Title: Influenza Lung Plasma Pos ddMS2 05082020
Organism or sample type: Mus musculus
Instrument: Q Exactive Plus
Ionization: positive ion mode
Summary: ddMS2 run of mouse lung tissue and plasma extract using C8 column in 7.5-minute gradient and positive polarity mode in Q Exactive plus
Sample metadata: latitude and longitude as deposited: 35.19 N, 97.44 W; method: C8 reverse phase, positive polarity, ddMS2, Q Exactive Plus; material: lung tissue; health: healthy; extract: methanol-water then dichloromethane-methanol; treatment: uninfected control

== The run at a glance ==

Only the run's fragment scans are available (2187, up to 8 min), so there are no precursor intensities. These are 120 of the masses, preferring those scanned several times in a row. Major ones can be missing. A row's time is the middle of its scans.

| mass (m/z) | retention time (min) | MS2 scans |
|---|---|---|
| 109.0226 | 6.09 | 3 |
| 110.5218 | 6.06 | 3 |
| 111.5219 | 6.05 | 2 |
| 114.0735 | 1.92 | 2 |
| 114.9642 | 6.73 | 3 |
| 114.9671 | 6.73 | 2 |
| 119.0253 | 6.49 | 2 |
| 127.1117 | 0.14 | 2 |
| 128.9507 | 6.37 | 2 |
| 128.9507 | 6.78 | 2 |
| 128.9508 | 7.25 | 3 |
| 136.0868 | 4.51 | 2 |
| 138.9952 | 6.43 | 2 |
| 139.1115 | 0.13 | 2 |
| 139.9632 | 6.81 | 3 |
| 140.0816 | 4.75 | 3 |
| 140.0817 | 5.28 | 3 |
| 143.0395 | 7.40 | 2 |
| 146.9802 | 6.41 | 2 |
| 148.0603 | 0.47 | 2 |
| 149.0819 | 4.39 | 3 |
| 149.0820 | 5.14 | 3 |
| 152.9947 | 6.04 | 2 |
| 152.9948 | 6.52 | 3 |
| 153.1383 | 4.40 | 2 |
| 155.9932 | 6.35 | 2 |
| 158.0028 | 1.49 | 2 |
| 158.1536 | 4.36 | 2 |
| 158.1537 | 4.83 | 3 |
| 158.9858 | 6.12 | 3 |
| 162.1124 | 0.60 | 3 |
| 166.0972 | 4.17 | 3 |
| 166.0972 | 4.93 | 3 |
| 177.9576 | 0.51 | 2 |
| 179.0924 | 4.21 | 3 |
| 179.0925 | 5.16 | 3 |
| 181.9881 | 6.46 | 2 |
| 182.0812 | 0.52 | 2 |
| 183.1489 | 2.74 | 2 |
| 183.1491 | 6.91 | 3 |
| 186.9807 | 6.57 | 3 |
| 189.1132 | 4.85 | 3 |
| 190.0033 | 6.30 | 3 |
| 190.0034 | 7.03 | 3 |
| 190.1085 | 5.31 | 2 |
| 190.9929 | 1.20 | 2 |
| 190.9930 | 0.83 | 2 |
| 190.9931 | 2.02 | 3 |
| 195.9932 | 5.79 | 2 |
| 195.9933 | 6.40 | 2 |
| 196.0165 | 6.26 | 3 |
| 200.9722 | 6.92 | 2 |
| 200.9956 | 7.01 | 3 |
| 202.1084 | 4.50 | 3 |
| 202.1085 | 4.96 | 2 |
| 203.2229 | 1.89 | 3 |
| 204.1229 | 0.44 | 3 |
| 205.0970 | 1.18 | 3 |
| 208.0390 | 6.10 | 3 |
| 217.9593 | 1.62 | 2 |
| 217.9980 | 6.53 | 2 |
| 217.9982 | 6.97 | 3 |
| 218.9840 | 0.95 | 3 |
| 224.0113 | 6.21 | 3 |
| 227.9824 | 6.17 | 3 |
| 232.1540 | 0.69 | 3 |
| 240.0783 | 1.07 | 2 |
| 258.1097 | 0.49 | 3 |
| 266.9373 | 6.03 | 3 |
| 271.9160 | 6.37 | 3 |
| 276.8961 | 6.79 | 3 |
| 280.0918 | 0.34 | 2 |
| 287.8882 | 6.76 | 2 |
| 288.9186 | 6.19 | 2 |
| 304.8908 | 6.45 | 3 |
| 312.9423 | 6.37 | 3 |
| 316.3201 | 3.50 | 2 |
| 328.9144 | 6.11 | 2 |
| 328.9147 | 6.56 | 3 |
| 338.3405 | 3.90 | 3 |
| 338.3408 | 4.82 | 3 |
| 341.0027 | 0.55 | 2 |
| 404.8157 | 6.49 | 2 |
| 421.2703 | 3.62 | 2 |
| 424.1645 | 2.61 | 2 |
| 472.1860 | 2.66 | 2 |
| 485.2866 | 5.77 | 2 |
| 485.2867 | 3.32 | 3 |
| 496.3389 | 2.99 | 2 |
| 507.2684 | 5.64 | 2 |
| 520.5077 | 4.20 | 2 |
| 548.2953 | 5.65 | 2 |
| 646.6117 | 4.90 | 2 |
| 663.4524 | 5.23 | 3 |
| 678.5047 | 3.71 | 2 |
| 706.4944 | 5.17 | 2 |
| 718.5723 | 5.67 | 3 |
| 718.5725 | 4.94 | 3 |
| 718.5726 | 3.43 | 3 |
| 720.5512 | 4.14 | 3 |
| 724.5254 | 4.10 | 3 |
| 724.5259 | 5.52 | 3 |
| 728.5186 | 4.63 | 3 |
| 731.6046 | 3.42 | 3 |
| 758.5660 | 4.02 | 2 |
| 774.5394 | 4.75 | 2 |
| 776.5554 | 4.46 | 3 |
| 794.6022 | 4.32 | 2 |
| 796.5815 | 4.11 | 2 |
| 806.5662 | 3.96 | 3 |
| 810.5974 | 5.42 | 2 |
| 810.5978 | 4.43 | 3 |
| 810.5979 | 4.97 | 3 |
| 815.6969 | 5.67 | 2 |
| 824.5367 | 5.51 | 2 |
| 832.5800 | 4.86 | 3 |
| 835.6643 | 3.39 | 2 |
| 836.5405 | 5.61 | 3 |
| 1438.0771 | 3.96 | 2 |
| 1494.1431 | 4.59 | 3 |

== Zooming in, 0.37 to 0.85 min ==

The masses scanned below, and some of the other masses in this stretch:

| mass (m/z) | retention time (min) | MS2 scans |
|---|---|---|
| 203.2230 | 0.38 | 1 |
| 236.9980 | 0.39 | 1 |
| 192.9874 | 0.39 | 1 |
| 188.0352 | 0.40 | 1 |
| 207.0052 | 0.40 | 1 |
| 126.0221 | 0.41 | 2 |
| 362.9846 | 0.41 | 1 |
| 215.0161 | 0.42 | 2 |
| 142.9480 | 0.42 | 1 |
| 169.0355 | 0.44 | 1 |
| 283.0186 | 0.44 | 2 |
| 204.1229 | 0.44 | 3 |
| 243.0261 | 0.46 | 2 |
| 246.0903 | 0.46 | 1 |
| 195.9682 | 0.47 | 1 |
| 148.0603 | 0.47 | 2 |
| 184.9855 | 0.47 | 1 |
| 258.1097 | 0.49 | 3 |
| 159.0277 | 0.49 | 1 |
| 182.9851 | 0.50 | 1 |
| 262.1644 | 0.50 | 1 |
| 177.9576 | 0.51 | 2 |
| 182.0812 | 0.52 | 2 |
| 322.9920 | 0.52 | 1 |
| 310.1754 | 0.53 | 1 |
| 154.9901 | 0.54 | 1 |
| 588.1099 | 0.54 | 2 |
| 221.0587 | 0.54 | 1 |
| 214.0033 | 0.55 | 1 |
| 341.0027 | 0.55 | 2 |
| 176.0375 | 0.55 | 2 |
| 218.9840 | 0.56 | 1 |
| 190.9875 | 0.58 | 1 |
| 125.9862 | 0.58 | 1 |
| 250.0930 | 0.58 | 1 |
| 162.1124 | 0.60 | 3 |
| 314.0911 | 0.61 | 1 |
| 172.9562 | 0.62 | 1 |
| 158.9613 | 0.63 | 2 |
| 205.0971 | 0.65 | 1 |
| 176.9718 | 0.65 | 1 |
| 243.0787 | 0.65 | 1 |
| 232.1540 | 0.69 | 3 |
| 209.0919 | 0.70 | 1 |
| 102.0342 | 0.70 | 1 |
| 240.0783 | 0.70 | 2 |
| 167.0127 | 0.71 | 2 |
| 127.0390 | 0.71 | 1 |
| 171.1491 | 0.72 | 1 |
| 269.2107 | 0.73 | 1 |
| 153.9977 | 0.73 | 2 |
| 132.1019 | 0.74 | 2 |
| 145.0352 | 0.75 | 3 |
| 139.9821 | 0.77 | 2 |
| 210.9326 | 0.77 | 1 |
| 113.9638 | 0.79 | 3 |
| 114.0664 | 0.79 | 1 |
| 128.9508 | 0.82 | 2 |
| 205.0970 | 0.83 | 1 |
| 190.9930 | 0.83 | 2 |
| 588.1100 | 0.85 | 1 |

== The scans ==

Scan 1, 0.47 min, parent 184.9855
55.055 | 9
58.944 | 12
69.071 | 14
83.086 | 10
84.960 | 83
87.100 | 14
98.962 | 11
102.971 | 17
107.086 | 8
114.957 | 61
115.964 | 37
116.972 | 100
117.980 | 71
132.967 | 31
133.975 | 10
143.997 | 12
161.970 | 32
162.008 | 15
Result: Likely inorganic or metal-containing ion. Estimated probability 0.80.

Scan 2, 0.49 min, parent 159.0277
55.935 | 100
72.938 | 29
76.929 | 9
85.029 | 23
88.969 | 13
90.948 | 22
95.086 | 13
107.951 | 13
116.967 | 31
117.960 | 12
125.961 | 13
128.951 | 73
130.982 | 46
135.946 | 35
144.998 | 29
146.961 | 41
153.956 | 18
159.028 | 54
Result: Likely inorganic or metal-containing ion. A better scan would help confirm this. Estimated probability 0.78.

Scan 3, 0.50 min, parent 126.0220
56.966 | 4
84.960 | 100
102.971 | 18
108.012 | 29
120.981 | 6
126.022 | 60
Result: [M+H]+ of C2H7NO3S: Taurine, NCCS(=O)(=O)O. Much of the strong signal is not assigned to this ion.

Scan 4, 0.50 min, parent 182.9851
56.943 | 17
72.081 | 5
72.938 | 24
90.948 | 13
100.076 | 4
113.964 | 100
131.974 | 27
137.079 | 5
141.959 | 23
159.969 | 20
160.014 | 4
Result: Likely inorganic or metal-containing ion. Estimated probability 0.80.

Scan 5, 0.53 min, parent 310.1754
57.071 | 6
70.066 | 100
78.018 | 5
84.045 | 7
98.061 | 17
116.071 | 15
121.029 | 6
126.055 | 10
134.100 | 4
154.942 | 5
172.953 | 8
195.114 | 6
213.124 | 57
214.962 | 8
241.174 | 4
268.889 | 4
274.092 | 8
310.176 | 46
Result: [M+H]+ of C15H23N3O4; probably Pro-Pro-Pro, O=C(O)C1CCCN1C(=O)C1CCCN1C(=O)C1CCCN1 or a near isomer. Estimated probability 0.77. Likely class: Polypeptides.
Peaks: m/z 57.071 C4H9+ | m/z 70.066 C4H8N+ | m/z 84.045 C4H6NO+ | m/z 98.061 C5H8NO+ | m/z 116.071 C5H10NO2+ | m/z 121.029 C7H5O2+ | m/z 126.055 C6H8NO2+ | m/z 195.114 C10H15N2O2+ | m/z 213.124 C10H17N2O3+ (C5H7NO lost) | m/z 310.176 precursor

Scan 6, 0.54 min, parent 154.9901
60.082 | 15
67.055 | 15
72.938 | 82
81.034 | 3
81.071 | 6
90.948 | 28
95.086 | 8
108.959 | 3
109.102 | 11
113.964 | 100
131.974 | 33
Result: Likely inorganic or metal-containing ion. Estimated probability 0.80.

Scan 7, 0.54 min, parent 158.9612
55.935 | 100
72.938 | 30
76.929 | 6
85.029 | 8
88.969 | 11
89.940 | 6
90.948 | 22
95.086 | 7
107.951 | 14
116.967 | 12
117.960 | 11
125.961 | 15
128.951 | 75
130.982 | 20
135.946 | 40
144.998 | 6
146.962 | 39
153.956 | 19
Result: Likely inorganic or metal-containing ion. Estimated probability 0.80.

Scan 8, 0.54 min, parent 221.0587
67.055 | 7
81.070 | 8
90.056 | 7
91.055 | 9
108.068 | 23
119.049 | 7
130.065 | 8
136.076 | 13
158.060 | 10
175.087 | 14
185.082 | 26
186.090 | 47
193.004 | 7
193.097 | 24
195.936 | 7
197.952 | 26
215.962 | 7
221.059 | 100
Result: Ion formula probably C10H10ClN4+. Estimated probability 0.53.
Ranked candidates for C10H9ClN4 [M+H]+: 4-N-(5-chloropyrimidin-2-yl)benzene-1,4-diamine, Nc1ccc(Nc2ncc(Cl)cn2)cc1: 0.10 | 4-N-(6-chloropyridazin-3-yl)benzene-1,4-diamine, Nc1ccc(Nc2ccc(Cl)nn2)cc1: 0.05 | Nc1ccc(Nc2nccc(Cl)n2)cc1 (in silico): 0.04 | none of these: 0.81
Peaks: m/z 67.055 C5H7+ | m/z 81.070 C6H9+ | m/z 91.055 C7H7+ | m/z 108.068 C6H8N2+• | m/z 130.065 C9H8N+ (CH2ClN3 lost) | m/z 158.060 C8H6N4+• | m/z 185.082 C10H9N4+ (HCl lost) | m/z 186.090 C10H10N4+• | m/z 221.059 precursor

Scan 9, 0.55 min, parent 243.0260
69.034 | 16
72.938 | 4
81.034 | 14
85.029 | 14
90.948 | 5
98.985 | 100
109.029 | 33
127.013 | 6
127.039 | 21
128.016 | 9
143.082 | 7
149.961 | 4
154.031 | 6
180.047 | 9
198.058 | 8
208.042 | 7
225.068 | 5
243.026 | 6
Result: [M+H-H2O]+ of C6H13O9P; a weak lead is Glucose 6-phosphate, O=P(O)(O)OCC1OC(O)C(O)C(O)C1O or something close to it. Estimated probability 0.50. Likely class: Organooxygen compounds.
Ranked candidates: Glucose 6-phosphate, O=P(O)(O)OCC1OC(O)C(O)C(O)C1O as [M+H-H2O]+: 0.13 | O=P1(O)OCC2OC(O)C(O)C(O)C2O1 as [M+H]+: 0.05 | none of these: 0.82
Peaks: m/z 69.034 C4H5O+ | m/z 81.034 C5H5O+ | m/z 85.029 C4H5O2+ | m/z 98.985 H4O4P+ | m/z 109.029 C6H5O2+ | m/z 127.039 C6H7O3+ | m/z 243.026 precursor

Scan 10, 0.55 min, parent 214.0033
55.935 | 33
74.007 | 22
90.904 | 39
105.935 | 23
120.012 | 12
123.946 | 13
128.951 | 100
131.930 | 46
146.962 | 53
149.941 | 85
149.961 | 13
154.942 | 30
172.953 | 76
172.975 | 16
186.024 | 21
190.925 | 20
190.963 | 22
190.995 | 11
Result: Likely inorganic or metal-containing ion. Estimated probability 0.80.

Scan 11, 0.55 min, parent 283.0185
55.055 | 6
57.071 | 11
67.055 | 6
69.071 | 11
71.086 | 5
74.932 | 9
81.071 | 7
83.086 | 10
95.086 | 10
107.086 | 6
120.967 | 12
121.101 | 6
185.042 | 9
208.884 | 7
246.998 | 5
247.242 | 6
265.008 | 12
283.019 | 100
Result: Mass differences fit 2 H2O to 246.998, H3PO4 to 185.042, C6H10O5 to 120.967. By mass alone: 81.071 C6H9+, 71.086 C5H11+, 69.071 C5H9+, 67.055 C5H7+, 57.071 C4H9+, 55.055 C4H7+.

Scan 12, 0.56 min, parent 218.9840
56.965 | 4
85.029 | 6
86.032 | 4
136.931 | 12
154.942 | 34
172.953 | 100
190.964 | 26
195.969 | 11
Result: Likely inorganic or metal-containing ion. Estimated probability 0.80.

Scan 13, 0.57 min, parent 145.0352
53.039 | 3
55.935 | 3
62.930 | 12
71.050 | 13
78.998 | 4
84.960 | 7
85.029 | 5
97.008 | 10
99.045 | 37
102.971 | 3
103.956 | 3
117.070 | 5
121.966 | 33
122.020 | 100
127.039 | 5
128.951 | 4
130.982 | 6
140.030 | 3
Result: Unknown.

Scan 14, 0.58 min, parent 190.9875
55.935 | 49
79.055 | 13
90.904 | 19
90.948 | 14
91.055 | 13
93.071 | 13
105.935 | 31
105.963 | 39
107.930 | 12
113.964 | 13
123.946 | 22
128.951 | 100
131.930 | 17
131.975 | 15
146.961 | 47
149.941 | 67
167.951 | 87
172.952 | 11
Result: Likely inorganic or metal-containing ion. Estimated probability 0.80.

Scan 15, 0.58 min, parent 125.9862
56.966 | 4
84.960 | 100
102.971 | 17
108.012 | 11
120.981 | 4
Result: Reads as calcium adduct ion (CaC3H4NO2+). Estimated probability 0.65.

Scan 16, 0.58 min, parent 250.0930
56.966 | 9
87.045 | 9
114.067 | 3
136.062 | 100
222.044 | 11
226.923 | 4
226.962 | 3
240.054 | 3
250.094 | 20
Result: Ion formula probably C10H12N5O3+. Another ion of the same compound would help confirm this. Estimated probability 0.88.
Peaks: m/z 87.045 C4H7O2+ | m/z 136.062 C5H6N5+ | m/z 250.094 precursor

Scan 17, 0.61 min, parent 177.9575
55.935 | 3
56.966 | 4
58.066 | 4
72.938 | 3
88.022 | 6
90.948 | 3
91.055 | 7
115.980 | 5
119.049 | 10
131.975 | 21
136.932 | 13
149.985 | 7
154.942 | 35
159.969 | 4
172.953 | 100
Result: Likely inorganic or metal-containing ion. Estimated probability 0.80.

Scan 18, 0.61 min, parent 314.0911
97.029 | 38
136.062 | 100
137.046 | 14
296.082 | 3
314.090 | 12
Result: Likely 5'-Deoxy-5'-(methylsulfinyl)adenosine, C[S+]([O-])CC1OC(n2cnc3c(N)ncnc32)C(O)C1O (C11H15N5O4S, [M+H]+). Estimated probability 0.71. Likely class: 5'-deoxyribonucleosides.
Ranked candidates for C11H15N5O4S [M+H]+: 5'-Deoxy-5'-(methylsulfinyl)adenosine, C[S+]([O-])CC1OC(n2cnc3c(N)ncnc32)C(O)C1O: 0.71 | none of these: 0.29
Peaks: m/z 97.029 C5H5O2+ | m/z 136.062 C5H6N5+ protonated adenine | m/z 137.046 C5H5N4O+ | m/z 314.090 precursor

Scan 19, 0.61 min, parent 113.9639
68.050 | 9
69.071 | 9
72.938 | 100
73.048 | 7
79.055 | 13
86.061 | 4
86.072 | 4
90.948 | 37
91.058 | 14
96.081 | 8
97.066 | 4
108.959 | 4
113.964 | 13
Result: Reads as iron adduct ion (FeC2H4NO+). Estimated probability 0.97.

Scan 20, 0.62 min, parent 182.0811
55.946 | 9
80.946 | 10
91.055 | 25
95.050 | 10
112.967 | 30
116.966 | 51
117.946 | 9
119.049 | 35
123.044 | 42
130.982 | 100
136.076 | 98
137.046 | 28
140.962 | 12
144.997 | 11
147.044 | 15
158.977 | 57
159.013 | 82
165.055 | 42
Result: [M+H]+ of C9H11NO3; best candidate, uncertain: Tyrosine, NC(Cc1ccc(O)cc1)C(=O)O. Much of the strong signal is not assigned to this ion.

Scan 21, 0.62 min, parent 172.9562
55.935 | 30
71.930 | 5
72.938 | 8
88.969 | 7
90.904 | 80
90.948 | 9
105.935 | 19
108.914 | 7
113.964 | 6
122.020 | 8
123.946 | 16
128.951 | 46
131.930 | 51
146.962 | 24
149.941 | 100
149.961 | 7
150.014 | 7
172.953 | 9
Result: Likely inorganic or metal-containing ion. Estimated probability 0.80.

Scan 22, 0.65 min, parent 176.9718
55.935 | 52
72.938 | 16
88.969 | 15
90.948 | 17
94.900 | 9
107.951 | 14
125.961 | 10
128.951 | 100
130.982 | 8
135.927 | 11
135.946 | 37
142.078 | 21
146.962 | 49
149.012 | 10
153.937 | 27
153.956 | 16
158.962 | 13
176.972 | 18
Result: Likely inorganic or metal-containing ion. Estimated probability 0.80.

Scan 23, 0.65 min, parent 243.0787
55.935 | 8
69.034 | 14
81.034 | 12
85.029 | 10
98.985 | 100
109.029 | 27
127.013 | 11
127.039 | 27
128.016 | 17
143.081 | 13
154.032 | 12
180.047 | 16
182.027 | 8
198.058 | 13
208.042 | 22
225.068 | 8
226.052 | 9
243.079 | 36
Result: Reads as iron adduct ion (FeC9H19N2O2+). A better scan would help confirm this. Estimated probability 0.84.

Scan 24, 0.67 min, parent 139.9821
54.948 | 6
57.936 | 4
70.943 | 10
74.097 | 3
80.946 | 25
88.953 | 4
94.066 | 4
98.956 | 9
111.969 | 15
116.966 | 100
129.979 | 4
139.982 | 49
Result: Likely inorganic or metal-containing ion. Estimated probability 0.80.

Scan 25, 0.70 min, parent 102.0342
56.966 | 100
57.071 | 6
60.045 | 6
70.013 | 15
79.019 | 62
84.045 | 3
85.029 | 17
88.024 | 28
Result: Unknown.

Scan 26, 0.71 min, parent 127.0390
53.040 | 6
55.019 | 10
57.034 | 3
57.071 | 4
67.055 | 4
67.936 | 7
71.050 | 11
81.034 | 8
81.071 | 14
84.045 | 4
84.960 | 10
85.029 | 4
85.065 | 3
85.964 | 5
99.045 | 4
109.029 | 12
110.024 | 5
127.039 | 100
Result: Composition C6H7O3+; not identified further.

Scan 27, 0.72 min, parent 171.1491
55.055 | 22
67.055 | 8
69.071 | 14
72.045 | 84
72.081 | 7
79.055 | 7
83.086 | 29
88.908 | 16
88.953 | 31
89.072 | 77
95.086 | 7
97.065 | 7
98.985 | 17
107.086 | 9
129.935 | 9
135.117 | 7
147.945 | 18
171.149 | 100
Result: Ion C9H19N2O+, likely [M+H]+ of C9H18N2O; structure open. Estimated probability 0.87.
Ranked candidates for C9H18N2O [M+H]+: 3-Cyclohexyl-1,1-dimethylurea, CN(C)C(=O)NC1CCCCC1: 0.38 | none of these: 0.62
Peaks: m/z 55.055 C4H7+ | m/z 67.055 C5H7+ | m/z 69.071 C5H9+ | m/z 72.045 C3H6NO+ (C6H13N lost) | m/z 72.081 C4H10N+ (C5H9NO lost) | m/z 79.055 C6H7+ | m/z 83.086 C6H11+ (C3H8N2O lost) | m/z 89.072 C3H9N2O+ (C6H10 lost) | m/z 95.086 C7H11+ (C2H8N2O lost) | m/z 97.065 C6H9O+ (C3H10N2 lost) | m/z 107.086 C8H11+ | m/z 171.149 precursor

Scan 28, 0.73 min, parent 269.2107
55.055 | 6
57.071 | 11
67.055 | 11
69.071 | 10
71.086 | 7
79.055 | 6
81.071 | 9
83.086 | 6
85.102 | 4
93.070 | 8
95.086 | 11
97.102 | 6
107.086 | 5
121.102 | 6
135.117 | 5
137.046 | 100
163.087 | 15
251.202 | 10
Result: Composition C16H29O3+; not identified further. Much of the strong signal is not assigned to this ion.

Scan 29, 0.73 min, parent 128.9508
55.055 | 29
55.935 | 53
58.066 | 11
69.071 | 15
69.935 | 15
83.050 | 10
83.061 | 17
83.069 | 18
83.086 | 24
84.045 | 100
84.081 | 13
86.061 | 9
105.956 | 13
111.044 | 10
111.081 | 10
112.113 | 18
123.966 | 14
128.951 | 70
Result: No annotation.

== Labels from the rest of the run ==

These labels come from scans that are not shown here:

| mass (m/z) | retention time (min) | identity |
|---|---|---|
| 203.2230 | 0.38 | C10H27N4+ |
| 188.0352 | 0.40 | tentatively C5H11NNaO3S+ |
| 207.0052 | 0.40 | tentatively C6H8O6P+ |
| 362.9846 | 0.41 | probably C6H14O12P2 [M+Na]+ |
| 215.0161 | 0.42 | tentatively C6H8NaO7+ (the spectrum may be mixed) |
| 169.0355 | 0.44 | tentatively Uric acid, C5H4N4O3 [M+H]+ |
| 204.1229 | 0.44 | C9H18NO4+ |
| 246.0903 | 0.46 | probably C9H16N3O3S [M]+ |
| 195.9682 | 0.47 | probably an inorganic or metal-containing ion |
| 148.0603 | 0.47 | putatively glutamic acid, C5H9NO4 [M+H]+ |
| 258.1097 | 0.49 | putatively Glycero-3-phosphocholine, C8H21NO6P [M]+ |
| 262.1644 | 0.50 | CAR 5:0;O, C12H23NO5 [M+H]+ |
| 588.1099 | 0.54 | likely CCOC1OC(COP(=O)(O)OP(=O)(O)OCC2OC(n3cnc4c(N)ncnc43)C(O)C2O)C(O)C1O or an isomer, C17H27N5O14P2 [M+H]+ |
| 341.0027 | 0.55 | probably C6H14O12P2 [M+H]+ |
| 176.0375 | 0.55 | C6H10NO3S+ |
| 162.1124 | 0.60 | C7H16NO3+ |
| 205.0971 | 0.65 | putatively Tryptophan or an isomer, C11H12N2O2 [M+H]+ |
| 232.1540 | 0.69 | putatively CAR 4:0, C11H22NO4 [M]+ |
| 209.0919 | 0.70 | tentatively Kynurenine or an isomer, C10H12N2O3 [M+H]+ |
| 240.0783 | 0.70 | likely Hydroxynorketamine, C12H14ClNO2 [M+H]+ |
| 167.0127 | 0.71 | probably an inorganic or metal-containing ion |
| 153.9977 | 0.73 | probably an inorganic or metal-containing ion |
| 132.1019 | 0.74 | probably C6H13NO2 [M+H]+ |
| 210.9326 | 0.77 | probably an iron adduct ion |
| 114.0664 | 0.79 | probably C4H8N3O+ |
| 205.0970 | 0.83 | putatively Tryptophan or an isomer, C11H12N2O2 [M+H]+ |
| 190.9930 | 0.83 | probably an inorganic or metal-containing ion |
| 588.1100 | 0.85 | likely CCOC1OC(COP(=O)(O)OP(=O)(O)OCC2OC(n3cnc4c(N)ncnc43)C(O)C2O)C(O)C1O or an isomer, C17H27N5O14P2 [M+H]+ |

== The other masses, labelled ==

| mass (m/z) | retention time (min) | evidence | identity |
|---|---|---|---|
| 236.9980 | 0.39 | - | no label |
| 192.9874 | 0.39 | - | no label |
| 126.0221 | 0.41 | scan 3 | likely Taurine, C2H7NO3S [M+H]+ (the spectrum may be mixed) |
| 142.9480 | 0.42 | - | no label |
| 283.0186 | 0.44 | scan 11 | no label |
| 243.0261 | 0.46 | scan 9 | tentatively Glucose 6-phosphate or an isomer, C6H13O9P [M+H-H2O]+ |
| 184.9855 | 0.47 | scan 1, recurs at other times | probably an inorganic or metal-containing ion (perhaps background, or a peak's tail) |
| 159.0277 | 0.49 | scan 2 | probably an inorganic or metal-containing ion |
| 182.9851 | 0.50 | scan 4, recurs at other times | probably an inorganic or metal-containing ion (perhaps background, or a peak's tail) |
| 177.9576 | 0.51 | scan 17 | probably an inorganic or metal-containing ion |
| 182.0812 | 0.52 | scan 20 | tentatively Tyrosine, C9H11NO3 [M+H]+ (the spectrum may be mixed) |
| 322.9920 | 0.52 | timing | probably [M+H-H2O]+ of the molecule that gives 341.0027 (C6H14O12P2) |
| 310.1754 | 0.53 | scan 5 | likely Pro-Pro-Pro or an isomer, C15H23N3O4 [M+H]+ |
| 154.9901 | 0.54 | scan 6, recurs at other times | probably an inorganic or metal-containing ion (perhaps background, or a peak's tail) |
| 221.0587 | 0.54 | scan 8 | tentatively C10H10ClN4+ |
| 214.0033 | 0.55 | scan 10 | probably an inorganic or metal-containing ion |
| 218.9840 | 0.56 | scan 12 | probably an inorganic or metal-containing ion |
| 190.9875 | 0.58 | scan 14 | probably an inorganic or metal-containing ion |
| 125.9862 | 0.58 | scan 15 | probably a calcium adduct ion |
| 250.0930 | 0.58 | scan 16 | tentatively C10H12N5O3+ |
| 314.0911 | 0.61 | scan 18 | likely 5'-Deoxy-5'-(methylsulfinyl)adenosine, C11H15N5O4S [M+H]+ |
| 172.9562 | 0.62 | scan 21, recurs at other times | probably an inorganic or metal-containing ion (perhaps background, or a peak's tail) |
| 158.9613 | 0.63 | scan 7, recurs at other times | probably an inorganic or metal-containing ion (perhaps background, or a peak's tail) |
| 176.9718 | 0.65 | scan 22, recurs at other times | probably an inorganic or metal-containing ion (perhaps background, or a peak's tail) |
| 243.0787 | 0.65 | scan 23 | probably an iron adduct ion |
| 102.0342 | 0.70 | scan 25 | no label |
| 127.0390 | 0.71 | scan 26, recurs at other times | probably C6H7O3+ (perhaps background, or a peak's tail) |
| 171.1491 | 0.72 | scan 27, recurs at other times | probably C9H18N2O [M+H]+ (perhaps background, or a peak's tail) |
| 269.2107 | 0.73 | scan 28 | probably C16H29O3+ (the spectrum may be mixed) |
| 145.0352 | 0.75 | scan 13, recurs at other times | no label (perhaps background, or a peak's tail) |
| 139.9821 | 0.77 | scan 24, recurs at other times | probably an inorganic or metal-containing ion (perhaps background, or a peak's tail) |
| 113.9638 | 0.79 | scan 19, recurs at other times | probably an iron adduct ion (perhaps background, or a peak's tail) |
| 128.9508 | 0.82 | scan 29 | no label |

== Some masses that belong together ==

- At 0.55 min, 2 masses probably come from one molecule, C6H14O12P2: 341.0027 [M+H]+ and 322.9920 [M+H-H2O]+.